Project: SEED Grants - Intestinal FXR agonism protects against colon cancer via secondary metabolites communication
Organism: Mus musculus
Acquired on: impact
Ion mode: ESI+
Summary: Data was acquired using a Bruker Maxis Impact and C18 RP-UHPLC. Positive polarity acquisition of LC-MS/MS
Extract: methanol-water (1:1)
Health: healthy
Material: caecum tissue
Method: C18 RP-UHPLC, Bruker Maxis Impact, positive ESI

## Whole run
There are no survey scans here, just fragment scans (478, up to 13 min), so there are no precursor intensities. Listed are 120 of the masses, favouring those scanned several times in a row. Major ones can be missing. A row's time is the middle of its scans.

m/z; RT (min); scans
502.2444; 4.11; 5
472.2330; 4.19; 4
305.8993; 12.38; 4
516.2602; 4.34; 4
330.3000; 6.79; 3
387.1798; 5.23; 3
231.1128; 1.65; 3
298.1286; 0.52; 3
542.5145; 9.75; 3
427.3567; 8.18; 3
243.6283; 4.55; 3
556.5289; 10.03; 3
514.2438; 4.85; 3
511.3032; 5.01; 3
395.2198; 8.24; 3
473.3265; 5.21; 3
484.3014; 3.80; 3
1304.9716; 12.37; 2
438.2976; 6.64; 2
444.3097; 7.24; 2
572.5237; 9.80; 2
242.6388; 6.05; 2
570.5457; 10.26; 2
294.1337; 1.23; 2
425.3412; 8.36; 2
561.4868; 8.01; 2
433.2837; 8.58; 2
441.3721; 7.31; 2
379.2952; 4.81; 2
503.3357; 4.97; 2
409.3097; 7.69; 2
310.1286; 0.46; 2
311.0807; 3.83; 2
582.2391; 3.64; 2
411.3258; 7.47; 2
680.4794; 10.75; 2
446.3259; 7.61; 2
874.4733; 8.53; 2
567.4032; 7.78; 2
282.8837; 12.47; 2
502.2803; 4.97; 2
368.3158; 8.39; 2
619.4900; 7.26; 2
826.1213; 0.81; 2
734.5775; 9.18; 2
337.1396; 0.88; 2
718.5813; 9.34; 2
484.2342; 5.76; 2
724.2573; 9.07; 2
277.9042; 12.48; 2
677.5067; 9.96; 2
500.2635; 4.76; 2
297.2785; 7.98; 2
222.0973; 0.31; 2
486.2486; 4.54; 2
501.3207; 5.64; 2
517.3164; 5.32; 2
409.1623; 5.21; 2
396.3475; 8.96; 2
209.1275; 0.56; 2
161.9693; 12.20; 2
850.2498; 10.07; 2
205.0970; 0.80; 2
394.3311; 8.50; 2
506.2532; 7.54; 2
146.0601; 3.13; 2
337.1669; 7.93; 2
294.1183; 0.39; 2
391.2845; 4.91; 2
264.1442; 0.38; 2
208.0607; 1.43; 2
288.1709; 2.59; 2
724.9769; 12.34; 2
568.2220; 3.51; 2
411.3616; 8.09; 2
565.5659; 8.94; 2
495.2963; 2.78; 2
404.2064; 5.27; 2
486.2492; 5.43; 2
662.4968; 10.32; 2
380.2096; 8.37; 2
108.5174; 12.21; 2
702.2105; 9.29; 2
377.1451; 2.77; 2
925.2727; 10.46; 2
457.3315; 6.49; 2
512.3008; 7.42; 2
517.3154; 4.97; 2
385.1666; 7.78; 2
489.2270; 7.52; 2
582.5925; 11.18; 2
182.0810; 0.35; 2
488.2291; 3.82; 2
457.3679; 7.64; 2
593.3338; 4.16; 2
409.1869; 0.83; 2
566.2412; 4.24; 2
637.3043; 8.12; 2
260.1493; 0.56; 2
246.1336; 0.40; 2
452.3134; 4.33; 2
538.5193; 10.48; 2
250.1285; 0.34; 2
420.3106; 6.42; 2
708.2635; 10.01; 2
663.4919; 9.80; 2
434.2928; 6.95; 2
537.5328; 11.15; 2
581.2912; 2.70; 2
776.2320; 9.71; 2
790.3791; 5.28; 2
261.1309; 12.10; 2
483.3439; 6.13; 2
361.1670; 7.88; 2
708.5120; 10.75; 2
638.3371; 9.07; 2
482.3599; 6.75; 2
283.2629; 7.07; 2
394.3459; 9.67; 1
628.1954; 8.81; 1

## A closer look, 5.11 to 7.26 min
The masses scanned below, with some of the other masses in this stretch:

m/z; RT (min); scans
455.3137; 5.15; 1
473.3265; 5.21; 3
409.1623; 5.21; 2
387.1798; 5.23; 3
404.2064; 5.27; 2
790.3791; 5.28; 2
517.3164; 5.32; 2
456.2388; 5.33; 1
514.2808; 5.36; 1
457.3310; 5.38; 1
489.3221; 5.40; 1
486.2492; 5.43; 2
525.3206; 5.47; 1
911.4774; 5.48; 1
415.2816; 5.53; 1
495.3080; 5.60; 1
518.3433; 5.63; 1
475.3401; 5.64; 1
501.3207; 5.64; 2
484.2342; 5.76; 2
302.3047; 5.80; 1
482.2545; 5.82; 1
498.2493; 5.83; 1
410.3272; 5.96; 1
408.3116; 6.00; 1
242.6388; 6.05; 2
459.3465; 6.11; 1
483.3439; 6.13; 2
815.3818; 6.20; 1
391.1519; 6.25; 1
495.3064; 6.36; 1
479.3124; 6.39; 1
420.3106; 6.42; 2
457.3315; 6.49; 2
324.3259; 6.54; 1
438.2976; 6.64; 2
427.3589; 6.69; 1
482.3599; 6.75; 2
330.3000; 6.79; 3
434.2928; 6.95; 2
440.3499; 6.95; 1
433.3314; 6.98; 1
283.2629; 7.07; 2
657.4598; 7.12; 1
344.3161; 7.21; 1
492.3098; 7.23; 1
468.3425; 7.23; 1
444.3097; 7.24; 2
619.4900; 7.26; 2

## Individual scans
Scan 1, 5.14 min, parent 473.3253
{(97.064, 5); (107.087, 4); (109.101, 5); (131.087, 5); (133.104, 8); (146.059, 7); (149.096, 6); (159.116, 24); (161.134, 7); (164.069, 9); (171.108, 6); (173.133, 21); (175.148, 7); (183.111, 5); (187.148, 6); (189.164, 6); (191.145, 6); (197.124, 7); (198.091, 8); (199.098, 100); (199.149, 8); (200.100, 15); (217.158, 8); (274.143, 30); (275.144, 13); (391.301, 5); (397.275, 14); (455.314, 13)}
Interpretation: Losses from the precursor: H2O to 455.314. Ion formula C29H45O5+; adduct and structure open. A better scan would help confirm this.

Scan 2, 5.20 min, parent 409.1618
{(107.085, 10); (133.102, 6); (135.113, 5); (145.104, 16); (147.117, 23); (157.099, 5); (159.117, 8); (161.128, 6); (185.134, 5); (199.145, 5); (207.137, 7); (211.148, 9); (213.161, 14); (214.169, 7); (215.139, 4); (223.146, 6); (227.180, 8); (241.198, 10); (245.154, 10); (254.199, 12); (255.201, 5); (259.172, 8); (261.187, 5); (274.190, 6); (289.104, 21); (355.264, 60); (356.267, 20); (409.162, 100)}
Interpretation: Ion formula probably C22H26NaO6+. A better scan would help confirm this.

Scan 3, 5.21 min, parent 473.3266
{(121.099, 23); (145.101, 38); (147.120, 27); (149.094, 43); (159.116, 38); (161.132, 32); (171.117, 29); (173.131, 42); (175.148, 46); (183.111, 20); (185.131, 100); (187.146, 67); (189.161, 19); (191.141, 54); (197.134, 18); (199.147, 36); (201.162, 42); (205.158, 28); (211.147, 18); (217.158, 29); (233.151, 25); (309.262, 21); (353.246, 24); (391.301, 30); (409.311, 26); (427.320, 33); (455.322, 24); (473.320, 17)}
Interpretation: Losses from the precursor: CH2O2 to 427.320, CH2O2 + H2O to 409.311. Ion C29H45O5+, likely [M+H]+ of C29H44O5; structure open.

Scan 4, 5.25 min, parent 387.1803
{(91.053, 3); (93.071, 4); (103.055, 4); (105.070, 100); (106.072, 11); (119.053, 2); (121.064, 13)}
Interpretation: Assigned ions: 121.064 C8H9O+, 105.070 C8H9+. Tentatively Cc1ccc(C2OC3COC(c4ccc(C)cc4)OC3C(C(O)CO)O2)cc1 (C22H26O6, [M+H]+).
Possible structures for C22H26O6 [M+H]+ (probability): 51% Cc1ccc(C2OC3COC(c4ccc(C)cc4)OC3C(C(O)CO)O2)cc1; 5% Cc1ccc(C2OCC(C3OC(c4ccc(C)cc4)OC3C(O)CO)O2)cc1; 4% Cc1ccc(C2OCC(C(O)C(O)C3COC(c4ccc(C)cc4)O3)O2)cc1; 40% other

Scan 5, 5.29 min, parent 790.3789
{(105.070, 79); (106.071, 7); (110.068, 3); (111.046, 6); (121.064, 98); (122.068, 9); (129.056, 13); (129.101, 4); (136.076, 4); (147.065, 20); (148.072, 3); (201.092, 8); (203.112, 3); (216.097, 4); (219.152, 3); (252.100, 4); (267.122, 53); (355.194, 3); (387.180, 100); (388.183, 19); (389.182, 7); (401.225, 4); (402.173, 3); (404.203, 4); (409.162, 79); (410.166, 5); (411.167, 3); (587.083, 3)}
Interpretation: Comes out with scan 4, and together they fit one molecule, C22H26O6, as [M+H]+ there and [2M+NH4]+ here. Tentatively Cc1ccc(C2OC3COC(c4ccc(C)cc4)OC3C(C(O)CO)O2)cc1 (C22H26O6, [2M+NH4]+). Another ion of the same compound would help confirm this.

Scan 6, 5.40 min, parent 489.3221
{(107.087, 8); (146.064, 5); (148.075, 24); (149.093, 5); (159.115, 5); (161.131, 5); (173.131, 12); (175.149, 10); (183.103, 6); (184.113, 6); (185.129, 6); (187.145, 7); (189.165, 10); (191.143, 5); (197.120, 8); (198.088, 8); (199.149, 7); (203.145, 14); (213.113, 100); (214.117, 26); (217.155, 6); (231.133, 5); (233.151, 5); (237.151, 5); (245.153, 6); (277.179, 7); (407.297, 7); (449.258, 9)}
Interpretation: Ion formula probably C29H45O6+. A better scan would help confirm this.

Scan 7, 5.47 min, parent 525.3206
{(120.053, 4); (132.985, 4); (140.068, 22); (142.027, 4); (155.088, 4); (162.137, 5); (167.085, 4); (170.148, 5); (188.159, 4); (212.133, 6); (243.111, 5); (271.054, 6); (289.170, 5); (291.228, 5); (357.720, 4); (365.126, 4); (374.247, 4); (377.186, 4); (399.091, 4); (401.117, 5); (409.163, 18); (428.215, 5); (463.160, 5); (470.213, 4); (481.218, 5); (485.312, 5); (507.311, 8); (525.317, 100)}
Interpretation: Losses from the precursor: H2O to 507.311. Ion formula probably C30H46NaO6+. A better scan would help confirm this.

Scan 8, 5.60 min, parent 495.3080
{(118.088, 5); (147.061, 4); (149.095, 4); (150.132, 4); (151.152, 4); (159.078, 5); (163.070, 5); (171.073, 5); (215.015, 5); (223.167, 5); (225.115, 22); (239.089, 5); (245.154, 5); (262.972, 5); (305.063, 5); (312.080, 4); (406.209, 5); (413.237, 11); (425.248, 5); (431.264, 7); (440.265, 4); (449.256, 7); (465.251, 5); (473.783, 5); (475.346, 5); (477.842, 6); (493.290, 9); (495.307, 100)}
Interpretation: Fragments: 245.154 C16H21O2+, 239.089 C10H16NaO5+, 223.167 C12H24NaO2+, 159.078 C9H12NaO+, 149.095 C10H13O+. Ion formula probably C29H44NaO5+.

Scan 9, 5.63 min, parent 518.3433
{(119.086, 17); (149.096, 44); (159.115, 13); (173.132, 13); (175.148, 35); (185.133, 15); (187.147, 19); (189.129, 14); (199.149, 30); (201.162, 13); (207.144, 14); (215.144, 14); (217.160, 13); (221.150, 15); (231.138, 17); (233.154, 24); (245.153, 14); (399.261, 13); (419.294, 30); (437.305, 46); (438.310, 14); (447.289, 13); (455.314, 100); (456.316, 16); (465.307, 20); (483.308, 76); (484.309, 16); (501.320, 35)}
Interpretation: Ion formula probably C28H49NNaO6+. A better scan would help confirm this.

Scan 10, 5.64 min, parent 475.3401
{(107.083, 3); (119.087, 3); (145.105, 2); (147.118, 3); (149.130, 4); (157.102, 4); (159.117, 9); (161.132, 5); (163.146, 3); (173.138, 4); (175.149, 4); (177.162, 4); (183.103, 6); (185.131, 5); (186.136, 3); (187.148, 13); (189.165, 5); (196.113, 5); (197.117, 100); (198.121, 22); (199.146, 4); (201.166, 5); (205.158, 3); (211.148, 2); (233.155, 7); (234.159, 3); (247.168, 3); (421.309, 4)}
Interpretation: Ion formula C29H47O5+; adduct and structure open. A better scan would help confirm this.

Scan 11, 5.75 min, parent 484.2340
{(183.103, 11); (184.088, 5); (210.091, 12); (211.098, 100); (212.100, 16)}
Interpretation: Peaks explained: 211.098 C12H11N4+, 210.091 C14H12NO+. [M+H]+ of C28H29N5O3; a weak lead is CN(C(=O)Oc1cccc(-c2ccc(N3CCOCC3)cc2)c1)C1(c2ccnc(C#N)n2)CCCC1 or something close to it.

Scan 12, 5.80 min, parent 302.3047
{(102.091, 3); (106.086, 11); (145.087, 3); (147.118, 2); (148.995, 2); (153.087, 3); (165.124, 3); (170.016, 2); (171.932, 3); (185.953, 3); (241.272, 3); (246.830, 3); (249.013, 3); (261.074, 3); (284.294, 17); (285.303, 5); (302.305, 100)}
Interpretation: Losses from the precursor: H2O to 284.294. Ion C18H40NO2+, likely [M+H]+ of C18H39NO2; structure open.
Possible structures for C18H36O2 [M+NH4]+ (probability): 19% stearic acid, CCCCCCCCCCCCCCCCCC(=O)O; 3% Methyl heptadecanoate, CCCCCCCCCCCCCCCCC(=O)OC; 78% other

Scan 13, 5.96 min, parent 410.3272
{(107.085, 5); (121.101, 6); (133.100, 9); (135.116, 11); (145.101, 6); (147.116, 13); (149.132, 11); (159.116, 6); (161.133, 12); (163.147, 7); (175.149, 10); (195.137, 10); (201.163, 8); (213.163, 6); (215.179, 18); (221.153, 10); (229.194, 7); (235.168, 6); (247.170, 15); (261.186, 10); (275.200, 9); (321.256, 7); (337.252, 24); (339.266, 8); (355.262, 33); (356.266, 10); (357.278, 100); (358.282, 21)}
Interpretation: [M+NH4]+ of C24H40O4; probably ChenoDeoxyCholic acid, CC(CCC(=O)O)C1CCC2C3C(O)CC4CC(O)CCC4(C)C3CCC12C or a near isomer. Likely class: Steroids and steroid derivatives.

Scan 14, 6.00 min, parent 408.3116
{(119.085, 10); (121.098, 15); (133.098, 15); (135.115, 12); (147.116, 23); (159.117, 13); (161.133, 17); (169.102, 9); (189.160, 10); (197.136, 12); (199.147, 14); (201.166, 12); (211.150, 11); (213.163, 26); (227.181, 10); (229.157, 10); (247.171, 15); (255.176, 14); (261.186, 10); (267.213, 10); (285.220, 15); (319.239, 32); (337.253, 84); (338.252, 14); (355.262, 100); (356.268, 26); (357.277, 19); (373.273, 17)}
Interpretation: Losses from the precursor: H2O + NH3 to 373.273. Fragments: 373.273 C24H37O3+, 355.262 C24H35O2+, 337.253 C24H33O+, 213.163 C16H21+. Ion formula probably C24H42NO4+.

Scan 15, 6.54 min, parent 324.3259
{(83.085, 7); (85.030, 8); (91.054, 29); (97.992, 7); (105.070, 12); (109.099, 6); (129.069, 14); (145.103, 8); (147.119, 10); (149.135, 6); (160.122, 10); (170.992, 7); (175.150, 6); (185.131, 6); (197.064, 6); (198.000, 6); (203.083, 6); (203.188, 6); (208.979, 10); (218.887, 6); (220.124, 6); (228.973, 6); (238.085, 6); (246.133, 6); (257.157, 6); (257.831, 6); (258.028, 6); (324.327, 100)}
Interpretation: Ion formula probably C21H42NO+.

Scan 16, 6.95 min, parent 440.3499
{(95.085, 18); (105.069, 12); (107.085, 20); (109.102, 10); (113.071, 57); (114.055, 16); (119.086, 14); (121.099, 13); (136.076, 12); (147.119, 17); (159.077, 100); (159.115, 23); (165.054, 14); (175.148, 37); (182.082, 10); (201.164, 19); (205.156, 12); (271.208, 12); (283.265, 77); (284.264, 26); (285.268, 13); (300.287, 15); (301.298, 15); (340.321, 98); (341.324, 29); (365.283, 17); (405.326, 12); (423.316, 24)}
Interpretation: Ion C24H46N3O4+, likely [M+H]+ of C24H45N3O4; structure open. Likely class: Carboxylic acids and derivatives. A better scan would help confirm this.

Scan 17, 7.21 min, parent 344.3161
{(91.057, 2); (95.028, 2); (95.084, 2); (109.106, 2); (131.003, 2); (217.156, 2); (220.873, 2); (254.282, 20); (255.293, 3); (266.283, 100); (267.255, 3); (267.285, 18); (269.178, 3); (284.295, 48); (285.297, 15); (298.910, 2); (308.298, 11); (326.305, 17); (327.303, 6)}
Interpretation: Losses from the precursor: H2O to 326.305, C2H4O2 to 284.295. A weak lead: Cer 20:0;O2, C20H41NO3, [M+H]+. A better scan would help confirm this.

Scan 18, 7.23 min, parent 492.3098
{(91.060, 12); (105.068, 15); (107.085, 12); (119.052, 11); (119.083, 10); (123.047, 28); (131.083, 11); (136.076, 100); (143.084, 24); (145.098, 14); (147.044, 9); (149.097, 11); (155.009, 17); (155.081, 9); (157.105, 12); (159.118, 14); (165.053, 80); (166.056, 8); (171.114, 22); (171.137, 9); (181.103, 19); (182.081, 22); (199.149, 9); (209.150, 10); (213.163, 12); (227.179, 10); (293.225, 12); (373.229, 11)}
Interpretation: Ion C31H42NO4+, likely [M+H]+ of C31H41NO4; structure open. A better scan would help confirm this.

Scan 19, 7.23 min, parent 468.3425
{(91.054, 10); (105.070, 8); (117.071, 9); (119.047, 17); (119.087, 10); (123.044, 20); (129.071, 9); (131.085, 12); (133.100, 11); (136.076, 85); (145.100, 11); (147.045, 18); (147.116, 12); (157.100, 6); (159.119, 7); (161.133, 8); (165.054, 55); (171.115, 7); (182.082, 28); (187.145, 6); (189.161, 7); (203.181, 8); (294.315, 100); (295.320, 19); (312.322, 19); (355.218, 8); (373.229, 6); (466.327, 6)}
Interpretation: A weak lead: LPE O-18:0, C23H50NO6P, [M+H]+. A better scan would help confirm this.

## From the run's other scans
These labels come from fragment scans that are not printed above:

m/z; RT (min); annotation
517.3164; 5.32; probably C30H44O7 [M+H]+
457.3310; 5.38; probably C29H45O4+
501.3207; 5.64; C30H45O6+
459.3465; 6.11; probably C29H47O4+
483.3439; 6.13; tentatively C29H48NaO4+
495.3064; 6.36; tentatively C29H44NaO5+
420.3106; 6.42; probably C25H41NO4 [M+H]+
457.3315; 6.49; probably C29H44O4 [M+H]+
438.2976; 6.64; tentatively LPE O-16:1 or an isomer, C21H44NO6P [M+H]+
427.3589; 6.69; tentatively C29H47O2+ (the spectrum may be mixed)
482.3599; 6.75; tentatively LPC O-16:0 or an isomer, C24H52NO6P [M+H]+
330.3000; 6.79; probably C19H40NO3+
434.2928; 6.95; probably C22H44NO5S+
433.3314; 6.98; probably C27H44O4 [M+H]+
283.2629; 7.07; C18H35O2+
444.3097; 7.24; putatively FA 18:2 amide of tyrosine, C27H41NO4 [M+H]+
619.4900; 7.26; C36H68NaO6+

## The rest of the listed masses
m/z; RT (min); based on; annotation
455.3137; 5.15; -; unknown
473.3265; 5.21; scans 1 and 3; probably C29H44O5 [M+H]+
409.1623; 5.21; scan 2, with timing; probably [M+Na]+ of the molecule that gives 387.1798 (C22H26O6)
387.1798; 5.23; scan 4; tentatively Cc1ccc(C2OC3COC(c4ccc(C)cc4)OC3C(C(O)CO)O2)cc1, C22H26O6 [M+H]+
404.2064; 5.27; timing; probably [M+NH4]+ of the molecule that gives 387.1798 (C22H26O6)
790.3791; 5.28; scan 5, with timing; probably [2M+NH4]+ of the molecule that gives 387.1798 (C22H26O6)
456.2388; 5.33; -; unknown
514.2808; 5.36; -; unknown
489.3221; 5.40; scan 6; tentatively C29H45O6+
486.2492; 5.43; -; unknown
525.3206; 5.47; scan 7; tentatively C30H46NaO6+
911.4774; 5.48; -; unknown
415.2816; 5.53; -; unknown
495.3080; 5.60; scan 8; tentatively C29H44NaO5+
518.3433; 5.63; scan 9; tentatively C28H49NNaO6+
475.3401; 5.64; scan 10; probably C29H47O5+
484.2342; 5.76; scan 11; tentatively CN(C(=O)Oc1cccc(-c2ccc(N3CCOCC3)cc2)c1)C1(c2ccnc(C#N)n2)CCCC1 or an isomer, C28H29N5O3 [M+H]+
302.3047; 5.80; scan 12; probably C18H39NO2 [M+H]+
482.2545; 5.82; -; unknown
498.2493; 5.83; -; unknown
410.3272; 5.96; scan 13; likely ChenoDeoxyCholic acid or an isomer, C24H40O4 [M+NH4]+
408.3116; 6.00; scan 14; tentatively C24H42NO4+
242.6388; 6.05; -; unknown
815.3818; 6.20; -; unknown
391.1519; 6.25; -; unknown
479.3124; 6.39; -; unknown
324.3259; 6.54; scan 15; tentatively C21H42NO+
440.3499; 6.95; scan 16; probably C24H45N3O4 [M+H]+
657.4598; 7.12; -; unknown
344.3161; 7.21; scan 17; tentatively Cer 20:0;O2, C20H41NO3 [M+H]+
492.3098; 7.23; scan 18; probably C31H41NO4 [M+H]+
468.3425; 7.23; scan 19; tentatively LPE O-18:0, C23H50NO6P [M+H]+

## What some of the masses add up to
- At 5.23 min, 4 masses probably come from one molecule, tentatively Cc1ccc(C2OC3COC(c4ccc(C)cc4)OC3C(C(O)CO)O2)cc1 (C22H26O6): 387.1798 [M+H]+, 409.1623 [M+Na]+, 404.2064 [M+NH4]+ and 790.3791 [2M+NH4]+.